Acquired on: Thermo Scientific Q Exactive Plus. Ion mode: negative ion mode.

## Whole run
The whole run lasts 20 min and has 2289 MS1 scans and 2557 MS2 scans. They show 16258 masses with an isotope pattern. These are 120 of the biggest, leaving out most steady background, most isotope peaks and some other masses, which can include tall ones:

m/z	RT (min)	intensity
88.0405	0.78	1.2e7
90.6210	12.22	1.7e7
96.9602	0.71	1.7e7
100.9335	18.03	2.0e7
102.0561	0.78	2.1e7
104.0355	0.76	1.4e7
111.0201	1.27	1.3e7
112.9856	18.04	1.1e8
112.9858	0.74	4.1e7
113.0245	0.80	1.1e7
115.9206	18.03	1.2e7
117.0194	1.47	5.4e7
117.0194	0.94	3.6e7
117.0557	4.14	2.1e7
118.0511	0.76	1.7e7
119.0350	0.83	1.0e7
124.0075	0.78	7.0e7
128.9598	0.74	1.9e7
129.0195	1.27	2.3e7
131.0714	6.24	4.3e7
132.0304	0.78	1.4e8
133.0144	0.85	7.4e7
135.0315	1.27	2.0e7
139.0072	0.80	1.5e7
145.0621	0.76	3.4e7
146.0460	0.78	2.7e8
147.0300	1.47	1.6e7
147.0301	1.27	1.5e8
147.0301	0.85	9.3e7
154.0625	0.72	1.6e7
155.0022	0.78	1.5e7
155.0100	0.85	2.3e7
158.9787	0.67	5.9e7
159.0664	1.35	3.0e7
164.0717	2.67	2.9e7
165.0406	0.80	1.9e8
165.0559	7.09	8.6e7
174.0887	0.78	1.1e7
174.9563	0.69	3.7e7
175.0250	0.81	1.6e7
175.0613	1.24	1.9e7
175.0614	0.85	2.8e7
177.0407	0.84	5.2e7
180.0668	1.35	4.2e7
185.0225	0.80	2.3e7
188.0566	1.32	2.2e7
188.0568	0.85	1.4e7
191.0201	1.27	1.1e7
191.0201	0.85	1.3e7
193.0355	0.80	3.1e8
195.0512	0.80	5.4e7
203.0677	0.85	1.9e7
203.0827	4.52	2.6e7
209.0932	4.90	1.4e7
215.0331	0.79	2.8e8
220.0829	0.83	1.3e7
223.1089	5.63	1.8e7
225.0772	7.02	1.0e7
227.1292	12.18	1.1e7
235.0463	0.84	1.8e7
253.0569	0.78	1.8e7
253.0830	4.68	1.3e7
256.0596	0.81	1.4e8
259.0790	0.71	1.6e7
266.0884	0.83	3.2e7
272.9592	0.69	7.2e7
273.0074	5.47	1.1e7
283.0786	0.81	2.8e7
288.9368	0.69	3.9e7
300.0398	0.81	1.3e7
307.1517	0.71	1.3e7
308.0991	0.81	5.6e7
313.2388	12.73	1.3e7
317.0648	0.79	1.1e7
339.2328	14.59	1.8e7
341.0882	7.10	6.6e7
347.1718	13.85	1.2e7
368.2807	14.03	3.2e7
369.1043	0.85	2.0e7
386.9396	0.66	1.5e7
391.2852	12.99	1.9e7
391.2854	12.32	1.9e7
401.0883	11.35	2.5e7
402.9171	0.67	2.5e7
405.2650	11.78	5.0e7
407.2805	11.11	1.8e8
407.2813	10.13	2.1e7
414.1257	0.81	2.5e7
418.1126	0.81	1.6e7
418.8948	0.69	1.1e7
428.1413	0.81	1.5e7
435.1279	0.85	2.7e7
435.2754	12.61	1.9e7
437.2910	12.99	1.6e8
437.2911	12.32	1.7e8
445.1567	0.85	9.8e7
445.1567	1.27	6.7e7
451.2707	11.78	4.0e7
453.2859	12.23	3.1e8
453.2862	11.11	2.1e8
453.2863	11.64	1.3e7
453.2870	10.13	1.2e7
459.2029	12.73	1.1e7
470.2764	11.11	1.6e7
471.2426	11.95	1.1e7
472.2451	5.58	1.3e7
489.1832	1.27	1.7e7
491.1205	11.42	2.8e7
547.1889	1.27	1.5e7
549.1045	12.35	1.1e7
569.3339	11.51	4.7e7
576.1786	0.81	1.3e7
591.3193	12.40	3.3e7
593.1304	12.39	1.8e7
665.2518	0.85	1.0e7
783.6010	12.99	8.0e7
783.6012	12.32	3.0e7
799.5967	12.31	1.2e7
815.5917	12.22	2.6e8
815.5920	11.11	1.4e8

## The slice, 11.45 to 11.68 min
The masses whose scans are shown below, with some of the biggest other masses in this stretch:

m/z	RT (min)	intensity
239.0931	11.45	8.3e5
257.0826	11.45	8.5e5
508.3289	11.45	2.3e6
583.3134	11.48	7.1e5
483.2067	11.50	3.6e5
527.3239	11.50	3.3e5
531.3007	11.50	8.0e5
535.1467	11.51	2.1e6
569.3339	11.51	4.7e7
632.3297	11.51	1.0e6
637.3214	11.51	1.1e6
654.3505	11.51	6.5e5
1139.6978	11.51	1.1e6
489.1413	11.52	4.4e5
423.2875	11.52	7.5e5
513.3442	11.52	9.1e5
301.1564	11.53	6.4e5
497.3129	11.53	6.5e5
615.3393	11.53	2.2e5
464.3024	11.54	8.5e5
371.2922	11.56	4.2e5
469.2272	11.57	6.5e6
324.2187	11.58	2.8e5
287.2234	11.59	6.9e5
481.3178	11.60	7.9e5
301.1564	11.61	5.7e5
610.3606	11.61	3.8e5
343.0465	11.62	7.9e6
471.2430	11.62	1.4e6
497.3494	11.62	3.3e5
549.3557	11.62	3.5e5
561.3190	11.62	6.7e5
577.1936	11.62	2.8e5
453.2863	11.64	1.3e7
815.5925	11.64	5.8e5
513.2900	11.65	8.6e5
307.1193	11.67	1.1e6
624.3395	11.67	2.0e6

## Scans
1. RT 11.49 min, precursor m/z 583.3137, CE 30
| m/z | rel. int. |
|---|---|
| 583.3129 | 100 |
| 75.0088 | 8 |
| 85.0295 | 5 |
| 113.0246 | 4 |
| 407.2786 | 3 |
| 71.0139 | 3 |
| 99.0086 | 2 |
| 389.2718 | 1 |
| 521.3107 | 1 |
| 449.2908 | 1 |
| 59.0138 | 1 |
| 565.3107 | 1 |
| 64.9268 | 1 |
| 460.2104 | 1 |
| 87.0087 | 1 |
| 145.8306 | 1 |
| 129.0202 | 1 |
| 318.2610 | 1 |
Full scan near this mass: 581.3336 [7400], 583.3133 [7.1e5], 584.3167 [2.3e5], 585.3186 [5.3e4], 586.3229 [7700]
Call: Tentatively CC(CCC(=O)O)C1CCC2C3C(OC4OC(C(=O)O)C(O)C(O)C4O)C(O)C4CC(O)CCC4(C)C3CCC12C or a related isomer (C30H48O11, [M-H]-). Confidence 0.51.
Chance of each structure for C30H48O11 [M-H]-:
  8% CC(CCC(=O)O)C1CCC2C3C(OC4OC(C(=O)O)C(O)C(O)C4O)C(O)C4CC(O)CCC4(C)C3CCC12C
  5% Cholic acid glucuronide, CC(CCC(=O)O)C1CCC2C3C(O)CC4CC(OC5OC(C(=O)O)C(O)C(O)C5O)CCC4(C)C3CC(O)C12C
  4% hyocholate 6-O-(beta-glucuronate), CC(CCC(=O)O)C1CCC2C3C(O)C(OC4OC(C(=O)O)C(O)C(O)C4O)C4CC(O)CCC4(C)C3CCC12C
  4% hyocholoyl-24-O-(beta-glucuronate), CC(CCC(=O)OC1OC(C(=O)O)C(O)C(O)C1O)C1CCC2C3C(O)C(O)C4CC(O)CCC4(C)C3CCC12C
  79% not listed
Assigned peaks:
  m/z 59.0138 C2H3O2-
  m/z 71.0139 C3H3O2-
  m/z 75.0088 C2H3O3-
  m/z 85.0295 C4H5O2-
  m/z 87.0087 C3H3O3-
  m/z 99.0086 C4H3O3-
  m/z 113.0246 C5H5O3-
  m/z 129.0202 C5H5O4-
  m/z 407.2786 C24H39O5-
  m/z 449.2908 C26H41O6-
  m/z 521.3107 C29H45O8- (loss of CH2O3)
  m/z 583.3129 C30H47O11- (precursor)

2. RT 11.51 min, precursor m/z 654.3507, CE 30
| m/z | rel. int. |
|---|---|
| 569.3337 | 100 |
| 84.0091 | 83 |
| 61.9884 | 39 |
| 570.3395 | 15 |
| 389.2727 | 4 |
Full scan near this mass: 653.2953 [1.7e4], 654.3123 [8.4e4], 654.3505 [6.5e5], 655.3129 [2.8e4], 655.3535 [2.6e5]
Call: Candidate ion formulas, none certain: C33H52NO12- 0.86; C37H52NO7S- 0.08. Assuming C33H52NO12-: assigned ions: 569.3337 C30H49O10-, 84.0091 C3H2NO2-. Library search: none.

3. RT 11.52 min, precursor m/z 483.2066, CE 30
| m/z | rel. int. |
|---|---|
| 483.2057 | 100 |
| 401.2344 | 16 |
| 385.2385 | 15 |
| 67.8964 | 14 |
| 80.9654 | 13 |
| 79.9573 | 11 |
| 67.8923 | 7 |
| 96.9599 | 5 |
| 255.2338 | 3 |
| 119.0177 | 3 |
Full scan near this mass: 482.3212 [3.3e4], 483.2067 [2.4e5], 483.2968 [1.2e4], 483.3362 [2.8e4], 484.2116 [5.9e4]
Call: Tentative composition C24H35O8S-. Confidence 0.67.
Assigned peaks:
  m/z 80.9654 HO3S-
  m/z 96.9599 HO4S-
  m/z 119.0177 C4H7O2S-
  m/z 255.2338 C16H31O2-
  m/z 385.2385 C24H33O4- (loss of H2O4S)
  m/z 401.2344 C24H33O5- (loss of H2O3S)
  m/z 483.2057 C24H35O8S- (precursor)

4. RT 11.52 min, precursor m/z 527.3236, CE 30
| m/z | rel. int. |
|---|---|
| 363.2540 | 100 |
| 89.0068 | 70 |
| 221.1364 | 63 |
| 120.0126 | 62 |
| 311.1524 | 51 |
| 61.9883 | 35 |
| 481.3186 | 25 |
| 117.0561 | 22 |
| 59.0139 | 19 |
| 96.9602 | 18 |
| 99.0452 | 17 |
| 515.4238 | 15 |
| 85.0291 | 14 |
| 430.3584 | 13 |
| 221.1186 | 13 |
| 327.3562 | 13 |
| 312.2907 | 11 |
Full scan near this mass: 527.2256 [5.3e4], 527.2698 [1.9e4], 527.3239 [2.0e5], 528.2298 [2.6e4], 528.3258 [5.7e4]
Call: Tentative composition C28H47O9-. This scan alone may not settle the call.

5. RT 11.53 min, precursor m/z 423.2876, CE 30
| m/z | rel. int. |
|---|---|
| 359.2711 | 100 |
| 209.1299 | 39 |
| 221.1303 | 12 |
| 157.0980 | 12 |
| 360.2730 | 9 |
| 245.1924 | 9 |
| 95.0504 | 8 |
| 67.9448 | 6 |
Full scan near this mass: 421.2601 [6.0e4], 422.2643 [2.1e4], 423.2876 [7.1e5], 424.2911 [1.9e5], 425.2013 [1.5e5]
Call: Precursor loses CH2O2 + H2O to 359.2711. Candidate ion formulas, none certain: C23H39N2O5- 0.76. Assuming C23H39N2O5-: assigned ions: 359.2711 C22H35N2O2-, 221.1303 C12H17N2O2-, 209.1299 C11H17N2O2-, 157.0980 C7H13N2O2-, 95.0504 C6H7O-. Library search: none.

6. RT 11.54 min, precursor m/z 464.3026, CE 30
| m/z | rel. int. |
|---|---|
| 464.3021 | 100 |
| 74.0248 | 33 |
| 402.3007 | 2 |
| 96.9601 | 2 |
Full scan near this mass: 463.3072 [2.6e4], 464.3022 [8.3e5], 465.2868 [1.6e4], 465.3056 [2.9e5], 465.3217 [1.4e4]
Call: Tentatively glycocholic acid, CC(CCC(=O)NCC(=O)O)C1CCC2C3C(O)CC4CC(O)CCC4(C)C3CC(O)C12C (C26H43NO6, [M-H]-). Confidence 0.59.
Chance of each structure for C26H43NO6 [M-H]-:
  59% glycocholic acid, CC(CCC(=O)NCC(=O)O)C1CCC2C3C(O)CC4CC(O)CCC4(C)C3CC(O)C12C
  4% glycohyocholic acid, CC(CCC(=O)NCC(=O)O)C1CCC2C3C(O)C(O)C4CC(O)CCC4(C)C3CCC12C
  37% not listed
Assigned peaks:
  m/z 74.0248 C2H4NO2-
  m/z 402.3007 C25H40NO3- (loss of CH2O3)
  m/z 464.3021 C26H42NO6- (precursor)

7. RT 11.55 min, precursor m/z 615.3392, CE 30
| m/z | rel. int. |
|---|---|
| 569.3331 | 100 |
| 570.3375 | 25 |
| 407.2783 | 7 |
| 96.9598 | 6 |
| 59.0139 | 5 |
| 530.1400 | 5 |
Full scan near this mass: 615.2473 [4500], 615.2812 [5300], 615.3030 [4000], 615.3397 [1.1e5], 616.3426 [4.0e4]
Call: The ion is C31H51O12-. Confidence 1.00.
Assigned peaks:
  m/z 59.0139 C2H3O2-
  m/z 569.3331 C30H49O10- (loss of CH2O2)

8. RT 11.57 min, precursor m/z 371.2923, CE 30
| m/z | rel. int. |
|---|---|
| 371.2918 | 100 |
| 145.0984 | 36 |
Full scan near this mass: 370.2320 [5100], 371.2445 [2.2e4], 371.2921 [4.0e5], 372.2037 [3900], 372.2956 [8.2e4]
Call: Ion C20H39N2O4-, likely [M-H]- of C20H40N2O4; structure open. Confidence 0.73.
Chance of each structure for C20H40N2O4 [M-H]-:
  10% CCCCCCCCCCCCC(O)C(=O)NC(CCCCN)C(=O)O (in silico)
  5% 3-hydroxytetradecanoyl lysine, CCCCCCCCCCCC(O)CC(=O)NC(CCCCN)C(=O)O (in silico)
  85% not listed
Assigned peaks:
  m/z 145.0984 C6H13N2O2-
  m/z 371.2918 C20H39N2O4- (precursor)

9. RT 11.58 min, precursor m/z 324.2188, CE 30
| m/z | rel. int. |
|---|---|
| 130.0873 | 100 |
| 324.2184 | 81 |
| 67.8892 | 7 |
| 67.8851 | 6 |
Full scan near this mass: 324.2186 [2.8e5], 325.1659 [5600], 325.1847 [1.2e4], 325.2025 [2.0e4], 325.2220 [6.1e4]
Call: Ion C18H30NO4-, likely [M-H]- of C18H31NO4; structure open. Confidence 0.86.
Chance of each structure for C18H31NO4 [M-H]-:
  14% N-<9,10-dihydrojasmonoyl>-(S)-isoleucine, CCCCCC1C(=O)CCC1CC(=O)NC(C(=O)O)C(C)CC
  7% N-[[3-Hydroxy-2-(2-pentenyl)cyclopentyl]acetyl]isoleucine, CCC=CCC1C(O)CCC1CC(=O)NC(C(=O)O)C(C)CC
  79% not listed
Assigned peaks:
  m/z 130.0873 C6H12NO2-
  m/z 324.2184 C18H30NO4- (precursor)

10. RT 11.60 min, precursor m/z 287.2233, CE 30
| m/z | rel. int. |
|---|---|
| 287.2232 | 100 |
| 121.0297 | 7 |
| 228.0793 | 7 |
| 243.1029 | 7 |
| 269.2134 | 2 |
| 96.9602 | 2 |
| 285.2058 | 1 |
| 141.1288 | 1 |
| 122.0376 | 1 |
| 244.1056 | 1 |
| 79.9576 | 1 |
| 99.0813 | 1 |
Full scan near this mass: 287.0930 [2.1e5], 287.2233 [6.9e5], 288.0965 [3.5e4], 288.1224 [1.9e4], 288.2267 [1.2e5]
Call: Tentative composition C16H31O4-.

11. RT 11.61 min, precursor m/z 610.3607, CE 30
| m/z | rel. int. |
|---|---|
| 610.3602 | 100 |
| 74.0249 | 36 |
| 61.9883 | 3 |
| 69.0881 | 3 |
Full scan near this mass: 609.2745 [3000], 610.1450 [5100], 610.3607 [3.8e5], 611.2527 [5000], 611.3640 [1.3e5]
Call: Ion C32H52NO10-, likely [M-H]- of C32H53NO10; structure open. Confidence 0.74.
Chance of each structure for C32H53NO10 [M-H]-:
  46% CC(CCC(=O)NCC(=O)O)C1CCC2C3CCC4CC(OC5OC(CO)C(O)C(O)C5O)CCC4(C)C3CC(O)C12C
  3% CC(CCC(=O)NCC(=O)O)C1CCC2C3C(O)CC4CC(OC5OC(CO)C(O)C(O)C5O)CCC4(C)C3CCC12C (in silico)
  51% not listed
Assigned peaks:
  m/z 74.0249 C2H4NO2-
  m/z 610.3602 C32H52NO10- (precursor)

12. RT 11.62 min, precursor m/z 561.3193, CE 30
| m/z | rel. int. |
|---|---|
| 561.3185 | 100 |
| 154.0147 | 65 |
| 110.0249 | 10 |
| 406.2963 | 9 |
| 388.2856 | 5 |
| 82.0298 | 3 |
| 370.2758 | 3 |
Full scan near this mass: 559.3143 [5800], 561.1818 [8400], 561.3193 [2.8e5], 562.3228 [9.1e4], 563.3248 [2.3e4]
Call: Ion C30H45N2O8-, likely [M-H]- of C30H46N2O8; structure open. Confidence 0.90. Likely class: Steroids and steroid derivatives.
Assigned peaks:
  m/z 82.0298 C4H4NO-
  m/z 110.0249 C5H4NO2-
  m/z 154.0147 C6H4NO4-
  m/z 370.2758 C24H36NO2-
  m/z 388.2856 C24H38NO3-
  m/z 406.2963 C24H40NO4-
  m/z 561.3185 C30H45N2O8- (precursor)

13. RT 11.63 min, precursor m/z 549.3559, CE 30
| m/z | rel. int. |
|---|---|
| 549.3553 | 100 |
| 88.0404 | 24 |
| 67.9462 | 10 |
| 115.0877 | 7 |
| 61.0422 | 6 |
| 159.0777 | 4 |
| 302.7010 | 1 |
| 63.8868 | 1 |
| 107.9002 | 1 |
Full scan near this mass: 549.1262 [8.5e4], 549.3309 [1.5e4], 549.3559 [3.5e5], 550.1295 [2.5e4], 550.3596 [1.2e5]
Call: Tentative composition C30H49N2O7-. This scan alone may not settle the call. Confidence 0.76.
Assigned peaks:
  m/z 88.0404 C3H6NO2-
  m/z 115.0877 C5H11N2O-
  m/z 159.0777 C6H11N2O3-
  m/z 549.3553 C30H49N2O7- (precursor)

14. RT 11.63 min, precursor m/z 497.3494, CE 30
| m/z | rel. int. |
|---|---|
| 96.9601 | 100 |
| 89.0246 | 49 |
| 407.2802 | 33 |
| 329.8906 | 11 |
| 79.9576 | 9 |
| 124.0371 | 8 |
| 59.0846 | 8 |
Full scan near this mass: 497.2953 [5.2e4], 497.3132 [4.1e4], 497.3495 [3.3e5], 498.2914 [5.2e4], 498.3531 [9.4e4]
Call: Tentative composition C28H49O7-. This scan alone may not settle the call.

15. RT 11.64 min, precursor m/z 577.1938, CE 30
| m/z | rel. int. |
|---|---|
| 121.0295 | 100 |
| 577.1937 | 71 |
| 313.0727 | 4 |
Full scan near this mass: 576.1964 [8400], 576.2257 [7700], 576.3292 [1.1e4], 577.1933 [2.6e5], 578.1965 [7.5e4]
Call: Tentative composition C28H33O13-. Confidence 0.67.
Assigned peaks:
  m/z 121.0295 C7H5O2-
  m/z 313.0727 C17H13O6-
  m/z 577.1937 C28H33O13- (precursor)

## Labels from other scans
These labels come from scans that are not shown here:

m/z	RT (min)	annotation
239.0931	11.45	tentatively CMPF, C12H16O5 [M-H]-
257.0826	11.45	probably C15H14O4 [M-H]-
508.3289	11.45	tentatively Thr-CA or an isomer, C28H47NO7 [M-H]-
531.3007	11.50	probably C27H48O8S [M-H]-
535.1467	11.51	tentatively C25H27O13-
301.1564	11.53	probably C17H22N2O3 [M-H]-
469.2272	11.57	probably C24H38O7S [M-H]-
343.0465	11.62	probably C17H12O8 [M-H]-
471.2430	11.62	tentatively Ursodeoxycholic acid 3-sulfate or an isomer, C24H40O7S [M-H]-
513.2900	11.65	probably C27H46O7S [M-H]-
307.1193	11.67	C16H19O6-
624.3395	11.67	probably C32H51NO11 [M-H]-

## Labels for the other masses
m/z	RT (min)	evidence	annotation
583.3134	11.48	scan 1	tentatively CC(CCC(=O)O)C1CCC2C3C(OC4OC(C(=O)O)C(O)C(O)C4O)C(O)C4CC(O)CCC4(C)C3CCC12C or an isomer, C30H48O11 [M-H]-
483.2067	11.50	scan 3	tentatively C24H35O8S-
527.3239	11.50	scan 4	tentatively C28H47O9-
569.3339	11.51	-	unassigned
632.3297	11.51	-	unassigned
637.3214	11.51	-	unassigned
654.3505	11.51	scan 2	unassigned
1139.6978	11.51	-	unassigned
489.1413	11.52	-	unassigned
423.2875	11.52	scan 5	unassigned
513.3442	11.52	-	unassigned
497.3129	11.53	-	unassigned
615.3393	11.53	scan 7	C31H51O12-
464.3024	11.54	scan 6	tentatively glycocholic acid, C26H43NO6 [M-H]-
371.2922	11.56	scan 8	probably C20H40N2O4 [M-H]-
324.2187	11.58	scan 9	probably C18H31NO4 [M-H]-
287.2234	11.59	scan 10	tentatively C16H31O4-
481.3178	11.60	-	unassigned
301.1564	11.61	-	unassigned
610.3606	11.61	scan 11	probably C32H53NO10 [M-H]-
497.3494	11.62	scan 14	tentatively C28H49O7-
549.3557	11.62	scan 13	tentatively C30H49N2O7-
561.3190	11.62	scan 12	probably C30H46N2O8 [M-H]-
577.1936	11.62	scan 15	tentatively C28H33O13-
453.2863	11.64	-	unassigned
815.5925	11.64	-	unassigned